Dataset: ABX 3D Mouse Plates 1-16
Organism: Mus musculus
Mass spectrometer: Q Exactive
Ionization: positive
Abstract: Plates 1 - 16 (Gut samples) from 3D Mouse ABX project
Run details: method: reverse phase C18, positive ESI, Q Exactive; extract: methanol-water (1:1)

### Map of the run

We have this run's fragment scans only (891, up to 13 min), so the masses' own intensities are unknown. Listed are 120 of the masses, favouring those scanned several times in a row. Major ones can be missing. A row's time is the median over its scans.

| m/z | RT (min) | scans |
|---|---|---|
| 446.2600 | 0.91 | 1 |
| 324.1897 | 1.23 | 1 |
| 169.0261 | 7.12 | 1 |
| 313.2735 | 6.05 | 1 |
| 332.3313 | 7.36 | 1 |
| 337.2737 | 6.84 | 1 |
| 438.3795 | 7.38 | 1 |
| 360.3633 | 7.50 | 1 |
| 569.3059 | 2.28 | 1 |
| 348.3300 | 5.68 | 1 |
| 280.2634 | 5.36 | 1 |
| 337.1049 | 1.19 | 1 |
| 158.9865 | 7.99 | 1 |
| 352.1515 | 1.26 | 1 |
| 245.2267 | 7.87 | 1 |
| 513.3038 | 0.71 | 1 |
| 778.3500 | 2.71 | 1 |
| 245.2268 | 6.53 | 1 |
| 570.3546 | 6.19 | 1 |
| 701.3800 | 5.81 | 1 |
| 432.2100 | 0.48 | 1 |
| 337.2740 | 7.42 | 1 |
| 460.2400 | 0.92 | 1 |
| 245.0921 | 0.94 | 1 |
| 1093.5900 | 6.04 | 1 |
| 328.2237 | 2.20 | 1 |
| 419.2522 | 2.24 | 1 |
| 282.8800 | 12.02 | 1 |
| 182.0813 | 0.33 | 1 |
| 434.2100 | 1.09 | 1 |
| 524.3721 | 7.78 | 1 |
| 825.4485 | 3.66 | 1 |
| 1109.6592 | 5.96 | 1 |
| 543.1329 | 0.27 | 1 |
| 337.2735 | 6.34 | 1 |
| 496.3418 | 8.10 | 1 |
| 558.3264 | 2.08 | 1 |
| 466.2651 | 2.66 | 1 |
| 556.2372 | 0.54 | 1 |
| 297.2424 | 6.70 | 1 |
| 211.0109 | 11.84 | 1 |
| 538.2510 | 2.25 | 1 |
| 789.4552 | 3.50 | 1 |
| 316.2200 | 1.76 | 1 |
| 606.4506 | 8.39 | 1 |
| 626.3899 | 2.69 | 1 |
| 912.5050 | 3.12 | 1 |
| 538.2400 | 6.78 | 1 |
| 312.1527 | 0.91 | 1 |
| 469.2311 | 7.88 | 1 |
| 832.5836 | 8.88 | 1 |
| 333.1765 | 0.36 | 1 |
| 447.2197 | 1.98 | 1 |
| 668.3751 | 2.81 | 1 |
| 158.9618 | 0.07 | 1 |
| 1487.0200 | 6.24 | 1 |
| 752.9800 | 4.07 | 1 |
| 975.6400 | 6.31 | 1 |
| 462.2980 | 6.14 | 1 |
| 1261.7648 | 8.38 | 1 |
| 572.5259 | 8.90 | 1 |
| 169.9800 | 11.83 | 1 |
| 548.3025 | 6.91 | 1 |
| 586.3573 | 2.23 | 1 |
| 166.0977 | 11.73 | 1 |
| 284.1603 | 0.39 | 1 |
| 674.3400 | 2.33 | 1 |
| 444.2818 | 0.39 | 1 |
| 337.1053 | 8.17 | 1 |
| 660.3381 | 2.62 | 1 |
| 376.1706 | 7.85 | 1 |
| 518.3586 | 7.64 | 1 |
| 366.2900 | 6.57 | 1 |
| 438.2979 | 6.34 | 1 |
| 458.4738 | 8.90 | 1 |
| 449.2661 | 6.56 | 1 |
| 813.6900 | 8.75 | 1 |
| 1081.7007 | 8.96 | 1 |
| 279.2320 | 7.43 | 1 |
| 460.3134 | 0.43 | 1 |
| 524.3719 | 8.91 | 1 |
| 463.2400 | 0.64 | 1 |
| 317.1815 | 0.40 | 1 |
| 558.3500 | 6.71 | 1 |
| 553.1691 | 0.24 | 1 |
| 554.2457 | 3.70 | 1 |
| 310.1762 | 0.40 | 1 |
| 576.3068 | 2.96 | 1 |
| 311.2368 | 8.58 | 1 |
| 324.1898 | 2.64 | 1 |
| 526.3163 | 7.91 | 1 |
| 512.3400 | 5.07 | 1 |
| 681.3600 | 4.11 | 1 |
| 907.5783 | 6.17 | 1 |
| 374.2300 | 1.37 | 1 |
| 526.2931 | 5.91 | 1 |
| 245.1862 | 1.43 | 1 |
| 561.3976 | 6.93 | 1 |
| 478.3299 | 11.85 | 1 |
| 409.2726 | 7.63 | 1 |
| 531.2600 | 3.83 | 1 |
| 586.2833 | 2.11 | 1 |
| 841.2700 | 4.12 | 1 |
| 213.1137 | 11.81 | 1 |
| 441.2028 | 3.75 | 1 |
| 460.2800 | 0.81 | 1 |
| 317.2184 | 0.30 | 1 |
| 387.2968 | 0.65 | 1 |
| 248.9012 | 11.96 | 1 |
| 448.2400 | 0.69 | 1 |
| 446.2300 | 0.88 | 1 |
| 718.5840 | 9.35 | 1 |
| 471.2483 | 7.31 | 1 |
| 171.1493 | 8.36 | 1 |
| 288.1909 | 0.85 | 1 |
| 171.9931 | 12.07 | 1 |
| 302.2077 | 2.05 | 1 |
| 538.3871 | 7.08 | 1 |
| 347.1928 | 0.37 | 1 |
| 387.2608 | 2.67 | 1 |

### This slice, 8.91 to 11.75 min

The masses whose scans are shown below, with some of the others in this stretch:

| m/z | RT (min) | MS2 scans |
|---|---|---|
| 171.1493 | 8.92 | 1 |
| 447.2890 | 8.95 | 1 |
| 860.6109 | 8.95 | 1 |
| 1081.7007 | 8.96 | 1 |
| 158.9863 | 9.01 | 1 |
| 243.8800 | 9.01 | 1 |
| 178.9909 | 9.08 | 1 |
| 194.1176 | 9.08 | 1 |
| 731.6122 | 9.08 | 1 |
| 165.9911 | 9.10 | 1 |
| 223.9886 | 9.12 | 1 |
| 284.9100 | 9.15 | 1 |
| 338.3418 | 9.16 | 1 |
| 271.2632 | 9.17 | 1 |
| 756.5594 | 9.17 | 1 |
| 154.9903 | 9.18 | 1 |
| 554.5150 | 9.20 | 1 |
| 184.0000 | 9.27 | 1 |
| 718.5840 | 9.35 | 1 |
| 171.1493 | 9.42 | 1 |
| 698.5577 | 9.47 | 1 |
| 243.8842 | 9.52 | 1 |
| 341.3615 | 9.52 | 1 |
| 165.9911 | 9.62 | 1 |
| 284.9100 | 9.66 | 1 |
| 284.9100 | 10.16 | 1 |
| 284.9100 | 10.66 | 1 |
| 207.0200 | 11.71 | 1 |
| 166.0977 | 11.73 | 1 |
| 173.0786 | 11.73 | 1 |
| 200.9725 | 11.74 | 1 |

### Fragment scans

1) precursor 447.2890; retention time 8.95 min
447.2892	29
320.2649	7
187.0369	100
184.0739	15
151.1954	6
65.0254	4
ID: Ion formula probably C28H40NaO3+. Another ion of the same compound would help confirm this. Confidence 0.76.
Peaks: 447.2892: C28H40NaO3+ (precursor) | 187.0369: C9H8NaO3+

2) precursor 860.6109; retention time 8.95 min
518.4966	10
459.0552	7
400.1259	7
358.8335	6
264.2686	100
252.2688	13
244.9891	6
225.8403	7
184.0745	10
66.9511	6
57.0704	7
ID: Tentatively the lipid Hex2Cer 34:2;O2 (C46H85NO13, [M+H]+). This scan alone may not settle the call. Confidence 0.54.
Peaks: 400.1259: C17H22NO10+ | 264.2686: C18H34N+ | 252.2688: C17H34N+ | 57.0704: C4H9+

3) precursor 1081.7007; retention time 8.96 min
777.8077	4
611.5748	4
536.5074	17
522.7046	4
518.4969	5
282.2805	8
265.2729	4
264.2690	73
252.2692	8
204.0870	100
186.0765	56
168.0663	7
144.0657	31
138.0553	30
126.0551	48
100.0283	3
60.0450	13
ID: Ion C54H101N2O19+, likely [M+H]+ of C54H100N2O19; structure open. Confidence 0.84. Class: Sphingolipids.
Peaks: 282.2805: C18H36NO+ | 264.2690: C18H34N+ | 252.2692: C17H34N+ | 204.0870: C8H14NO5+ | 186.0765: C8H12NO4+ | 168.0663: C8H10NO3+ | 144.0657: C6H10NO3+ | 138.0553: C7H8NO2+ | 126.0551: C6H8NO2+ | 60.0450: C2H6NO+
Chance of each structure for C54H100N2O19 [M+H]+: CCCCCCCCCCCCCC=CC(O)C(COC1OC(CO)C(OC2OC(CO)C(OC3OC(CO)C(O)C(O)C3NC(C)=O)C(O)C2O)C(O)C1O)NC(=O)C(O)CCCCCCCCCCCCCC (in silico), p=9% | GA2 t18:0/16:1, CCCCCCC=CCCCCCCCC(=O)NC(COC1OC(CO)C(OC2OC(CO)C(OC3OC(CO)C(O)C(O)C3NC(C)=O)C(O)C2O)C(O)C1O)C(O)C(O)CCCCCCCCCCCCCC, p=5% | something else, p=86%

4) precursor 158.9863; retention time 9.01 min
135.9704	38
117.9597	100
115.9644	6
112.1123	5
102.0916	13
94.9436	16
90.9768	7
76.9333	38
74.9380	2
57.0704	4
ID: Reads as inorganic or metal-containing ion. Confidence 0.80.

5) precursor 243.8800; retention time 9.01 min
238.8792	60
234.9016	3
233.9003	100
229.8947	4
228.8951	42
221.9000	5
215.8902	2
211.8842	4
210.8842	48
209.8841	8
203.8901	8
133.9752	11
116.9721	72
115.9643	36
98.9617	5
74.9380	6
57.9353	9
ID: Reads as inorganic or metal-containing ion. Confidence 0.80.

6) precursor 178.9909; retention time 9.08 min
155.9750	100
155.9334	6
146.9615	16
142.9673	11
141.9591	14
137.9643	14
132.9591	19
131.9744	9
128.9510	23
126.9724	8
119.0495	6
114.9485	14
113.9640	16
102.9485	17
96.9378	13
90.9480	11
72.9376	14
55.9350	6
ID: Reads as inorganic or metal-containing ion. Confidence 0.80.

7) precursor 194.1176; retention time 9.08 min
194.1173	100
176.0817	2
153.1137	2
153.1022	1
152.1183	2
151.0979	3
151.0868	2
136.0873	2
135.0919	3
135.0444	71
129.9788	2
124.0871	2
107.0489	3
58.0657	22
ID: Ion C11H16NO2+, likely [M+H]+ of C11H15NO2; structure open. This scan alone may not settle the call. Confidence 0.86.
Peaks: 194.1173: C11H16NO2+ (precursor) | 135.0444: C8H7O2+ (C3H9N lost) | 58.0657: C3H8N+
Chance of each structure for C11H15NO2 [M+H]+: 1,3-Benzodioxolylbutanamine, CCC(N)Cc1ccc2c(c1)OCO2, p=16% | 3-[[ethyl(methyl)amino]methyl]benzoic acid, CCN(C)Cc1cccc(C(=O)O)c1, p=4% | CNC(C)Cc1cccc(C(=O)O)c1 (in silico), p=3% | something else, p=77%

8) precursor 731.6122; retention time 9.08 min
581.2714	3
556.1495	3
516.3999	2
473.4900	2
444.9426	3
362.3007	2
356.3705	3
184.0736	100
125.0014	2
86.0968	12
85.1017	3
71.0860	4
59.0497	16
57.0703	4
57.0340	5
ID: By mass alone: 86.0968 C5H12N+, 59.0497 C3H7O+. Formula: undetermined. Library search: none.

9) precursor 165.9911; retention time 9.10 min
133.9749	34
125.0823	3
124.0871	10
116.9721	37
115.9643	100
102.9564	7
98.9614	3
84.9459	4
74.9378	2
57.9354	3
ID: Reads as inorganic or metal-containing ion. Confidence 0.80.

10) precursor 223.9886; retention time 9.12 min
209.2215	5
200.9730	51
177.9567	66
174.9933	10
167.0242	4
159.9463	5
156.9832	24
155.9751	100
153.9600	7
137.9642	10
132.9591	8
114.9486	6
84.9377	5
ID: Reads as inorganic or metal-containing ion. Confidence 0.80.

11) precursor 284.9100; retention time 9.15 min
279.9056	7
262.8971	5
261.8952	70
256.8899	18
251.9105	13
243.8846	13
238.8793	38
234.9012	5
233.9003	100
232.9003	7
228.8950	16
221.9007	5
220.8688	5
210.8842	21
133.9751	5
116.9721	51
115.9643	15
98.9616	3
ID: Reads as inorganic or metal-containing ion. Confidence 0.80.

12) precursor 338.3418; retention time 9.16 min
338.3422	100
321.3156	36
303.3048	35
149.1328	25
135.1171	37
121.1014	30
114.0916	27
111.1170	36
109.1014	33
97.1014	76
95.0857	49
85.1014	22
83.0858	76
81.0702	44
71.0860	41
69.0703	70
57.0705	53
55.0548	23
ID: Ion C22H44NO+, likely [M+H]+ of C22H43NO; structure open. Confidence 0.96. Class: Fatty Acyls.
Peaks: 338.3422: C22H44NO+ (precursor) | 321.3156: C22H41O+ (NH3 lost) | 303.3048: C22H39+ (H2O + NH3 lost) | 149.1328: C11H17+ | 135.1171: C10H15+ | 121.1014: C9H13+ | 114.0916: C6H12NO+ | 111.1170: C8H15+ | 109.1014: C8H13+ | 97.1014: C7H13+ | 95.0857: C7H11+ | 85.1014: C6H13+ | 83.0858: C6H11+ | 81.0702: C6H9+ | 71.0860: C5H11+ | 69.0703: C5H9+ | 57.0705: C4H9+ | 55.0548: C4H7+

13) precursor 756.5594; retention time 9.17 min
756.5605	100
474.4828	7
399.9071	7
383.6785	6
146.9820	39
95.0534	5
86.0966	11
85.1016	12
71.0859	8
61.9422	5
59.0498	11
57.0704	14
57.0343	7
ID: The ion is C40H79NNaO10+. Another ion of the same compound would help confirm this.

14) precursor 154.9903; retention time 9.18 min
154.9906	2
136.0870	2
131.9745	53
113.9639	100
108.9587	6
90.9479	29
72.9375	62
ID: Reads as inorganic or metal-containing ion. Confidence 0.80.

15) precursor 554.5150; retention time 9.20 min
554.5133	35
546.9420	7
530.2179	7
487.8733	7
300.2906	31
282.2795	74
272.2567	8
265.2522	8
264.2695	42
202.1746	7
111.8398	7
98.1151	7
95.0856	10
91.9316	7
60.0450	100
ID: Ion C34H68NO4+, likely [M+H]+ of C34H67NO4; structure open. Confidence 0.90.
Peaks: 554.5133: C34H68NO4+ (precursor) | 300.2906: C18H38NO2+ | 282.2795: C18H36NO+ | 265.2522: C18H33O+ | 264.2695: C18H34N+ | 95.0856: C7H11+ | 60.0450: C2H6NO+

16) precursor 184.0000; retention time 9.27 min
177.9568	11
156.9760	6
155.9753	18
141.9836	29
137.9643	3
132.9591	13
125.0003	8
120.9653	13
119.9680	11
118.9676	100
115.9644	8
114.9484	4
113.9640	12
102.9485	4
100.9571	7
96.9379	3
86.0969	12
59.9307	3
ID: Reads as inorganic or metal-containing ion. Confidence 0.80.

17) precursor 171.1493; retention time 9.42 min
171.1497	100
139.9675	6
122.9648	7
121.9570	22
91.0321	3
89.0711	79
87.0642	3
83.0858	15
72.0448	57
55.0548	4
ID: Ion C9H19N2O+, likely [M+H]+ of C9H18N2O; structure open. Confidence 0.88.
Peaks: 171.1497: C9H19N2O+ (precursor) | 89.0711: C3H9N2O+ (C6H10 lost) | 83.0858: C6H11+ (C3H8N2O lost) | 72.0448: C3H6NO+ (C6H13N lost) | 55.0548: C4H7+
Chance of each structure for C9H18N2O [M+H]+: 3-Cyclohexyl-1,1-dimethylurea, CN(C)C(=O)NC1CCCCC1, p=27% | something else, p=73%

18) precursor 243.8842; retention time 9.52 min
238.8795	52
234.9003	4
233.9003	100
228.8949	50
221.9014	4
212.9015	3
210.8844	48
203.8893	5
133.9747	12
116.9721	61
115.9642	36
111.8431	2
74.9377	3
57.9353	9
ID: Reads as inorganic or metal-containing ion. Confidence 0.80.

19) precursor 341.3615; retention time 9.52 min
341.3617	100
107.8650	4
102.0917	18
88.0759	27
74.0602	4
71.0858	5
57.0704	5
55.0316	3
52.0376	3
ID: By mass alone: 102.0917 C5H12NO+, 88.0759 C4H10NO+, 74.0602 C3H8NO+, 71.0858 C5H11+, 57.0704 C4H9+. Formula: undetermined. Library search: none.

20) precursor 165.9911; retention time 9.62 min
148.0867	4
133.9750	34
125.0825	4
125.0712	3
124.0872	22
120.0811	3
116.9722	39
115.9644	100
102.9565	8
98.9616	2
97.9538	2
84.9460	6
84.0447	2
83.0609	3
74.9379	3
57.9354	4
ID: Reads as inorganic or metal-containing ion. Confidence 0.80.

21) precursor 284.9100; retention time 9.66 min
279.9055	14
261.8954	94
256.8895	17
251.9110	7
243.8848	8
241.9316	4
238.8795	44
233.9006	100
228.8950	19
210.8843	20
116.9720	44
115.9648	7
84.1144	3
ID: Reads as inorganic or metal-containing ion. Confidence 0.80.

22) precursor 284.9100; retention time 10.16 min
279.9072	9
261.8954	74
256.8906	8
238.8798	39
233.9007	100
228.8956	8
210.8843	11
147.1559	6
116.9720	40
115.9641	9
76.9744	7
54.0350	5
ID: Reads as inorganic or metal-containing ion. Confidence 0.80.

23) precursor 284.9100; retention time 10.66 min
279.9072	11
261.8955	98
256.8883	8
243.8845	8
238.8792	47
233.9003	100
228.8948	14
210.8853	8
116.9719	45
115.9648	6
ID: Reads as inorganic or metal-containing ion. Confidence 0.80.

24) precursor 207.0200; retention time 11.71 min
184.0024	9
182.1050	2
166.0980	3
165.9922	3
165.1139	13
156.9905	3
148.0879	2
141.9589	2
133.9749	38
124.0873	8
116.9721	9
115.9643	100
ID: Formula: undetermined. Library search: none.

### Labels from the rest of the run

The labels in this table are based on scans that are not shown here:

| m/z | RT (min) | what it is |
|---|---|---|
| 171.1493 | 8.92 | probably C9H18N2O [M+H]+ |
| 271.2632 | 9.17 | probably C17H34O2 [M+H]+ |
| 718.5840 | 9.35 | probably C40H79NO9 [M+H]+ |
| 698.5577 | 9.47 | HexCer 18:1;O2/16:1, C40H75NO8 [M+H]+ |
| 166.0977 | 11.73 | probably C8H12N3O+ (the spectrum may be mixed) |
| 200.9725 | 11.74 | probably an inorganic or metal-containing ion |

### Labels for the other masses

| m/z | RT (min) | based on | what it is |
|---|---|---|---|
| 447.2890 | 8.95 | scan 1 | tentatively C28H40NaO3+ |
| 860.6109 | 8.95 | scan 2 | tentatively Hex2Cer 34:2;O2, C46H85NO13 [M+H]+ |
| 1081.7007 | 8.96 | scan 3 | probably C54H100N2O19 [M+H]+ |
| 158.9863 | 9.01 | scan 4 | probably an inorganic or metal-containing ion |
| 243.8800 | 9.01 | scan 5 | probably an inorganic or metal-containing ion |
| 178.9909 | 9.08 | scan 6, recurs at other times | probably an inorganic or metal-containing ion (perhaps background, or a peak's tail) |
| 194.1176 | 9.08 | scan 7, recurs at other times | probably C11H15NO2 [M+H]+ (perhaps background, or a peak's tail) |
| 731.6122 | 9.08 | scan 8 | unassigned |
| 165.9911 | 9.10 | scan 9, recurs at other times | probably an inorganic or metal-containing ion (perhaps background, or a peak's tail) |
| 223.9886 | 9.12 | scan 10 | probably an inorganic or metal-containing ion |
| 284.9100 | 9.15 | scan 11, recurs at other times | probably an inorganic or metal-containing ion (perhaps background, or a peak's tail) |
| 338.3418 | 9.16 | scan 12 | probably C22H43NO [M+H]+ |
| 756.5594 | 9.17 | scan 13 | probably C40H79NNaO10+ |
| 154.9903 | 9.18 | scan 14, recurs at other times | probably an inorganic or metal-containing ion (perhaps background, or a peak's tail) |
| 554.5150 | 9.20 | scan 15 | probably C34H67NO4 [M+H]+ |
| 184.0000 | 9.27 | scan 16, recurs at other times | probably an inorganic or metal-containing ion (perhaps background, or a peak's tail) |
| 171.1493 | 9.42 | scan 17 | probably C9H18N2O [M+H]+ |
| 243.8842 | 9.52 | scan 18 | probably an inorganic or metal-containing ion |
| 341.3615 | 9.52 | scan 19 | unassigned |
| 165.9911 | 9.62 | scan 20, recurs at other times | probably an inorganic or metal-containing ion (perhaps background, or a peak's tail) |
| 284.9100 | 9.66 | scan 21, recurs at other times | probably an inorganic or metal-containing ion (perhaps background, or a peak's tail) |
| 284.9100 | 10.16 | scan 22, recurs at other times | probably an inorganic or metal-containing ion (perhaps background, or a peak's tail) |
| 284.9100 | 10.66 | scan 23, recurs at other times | probably an inorganic or metal-containing ion (perhaps background, or a peak's tail) |
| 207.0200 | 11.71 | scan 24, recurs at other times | unassigned (perhaps background, or a peak's tail) |
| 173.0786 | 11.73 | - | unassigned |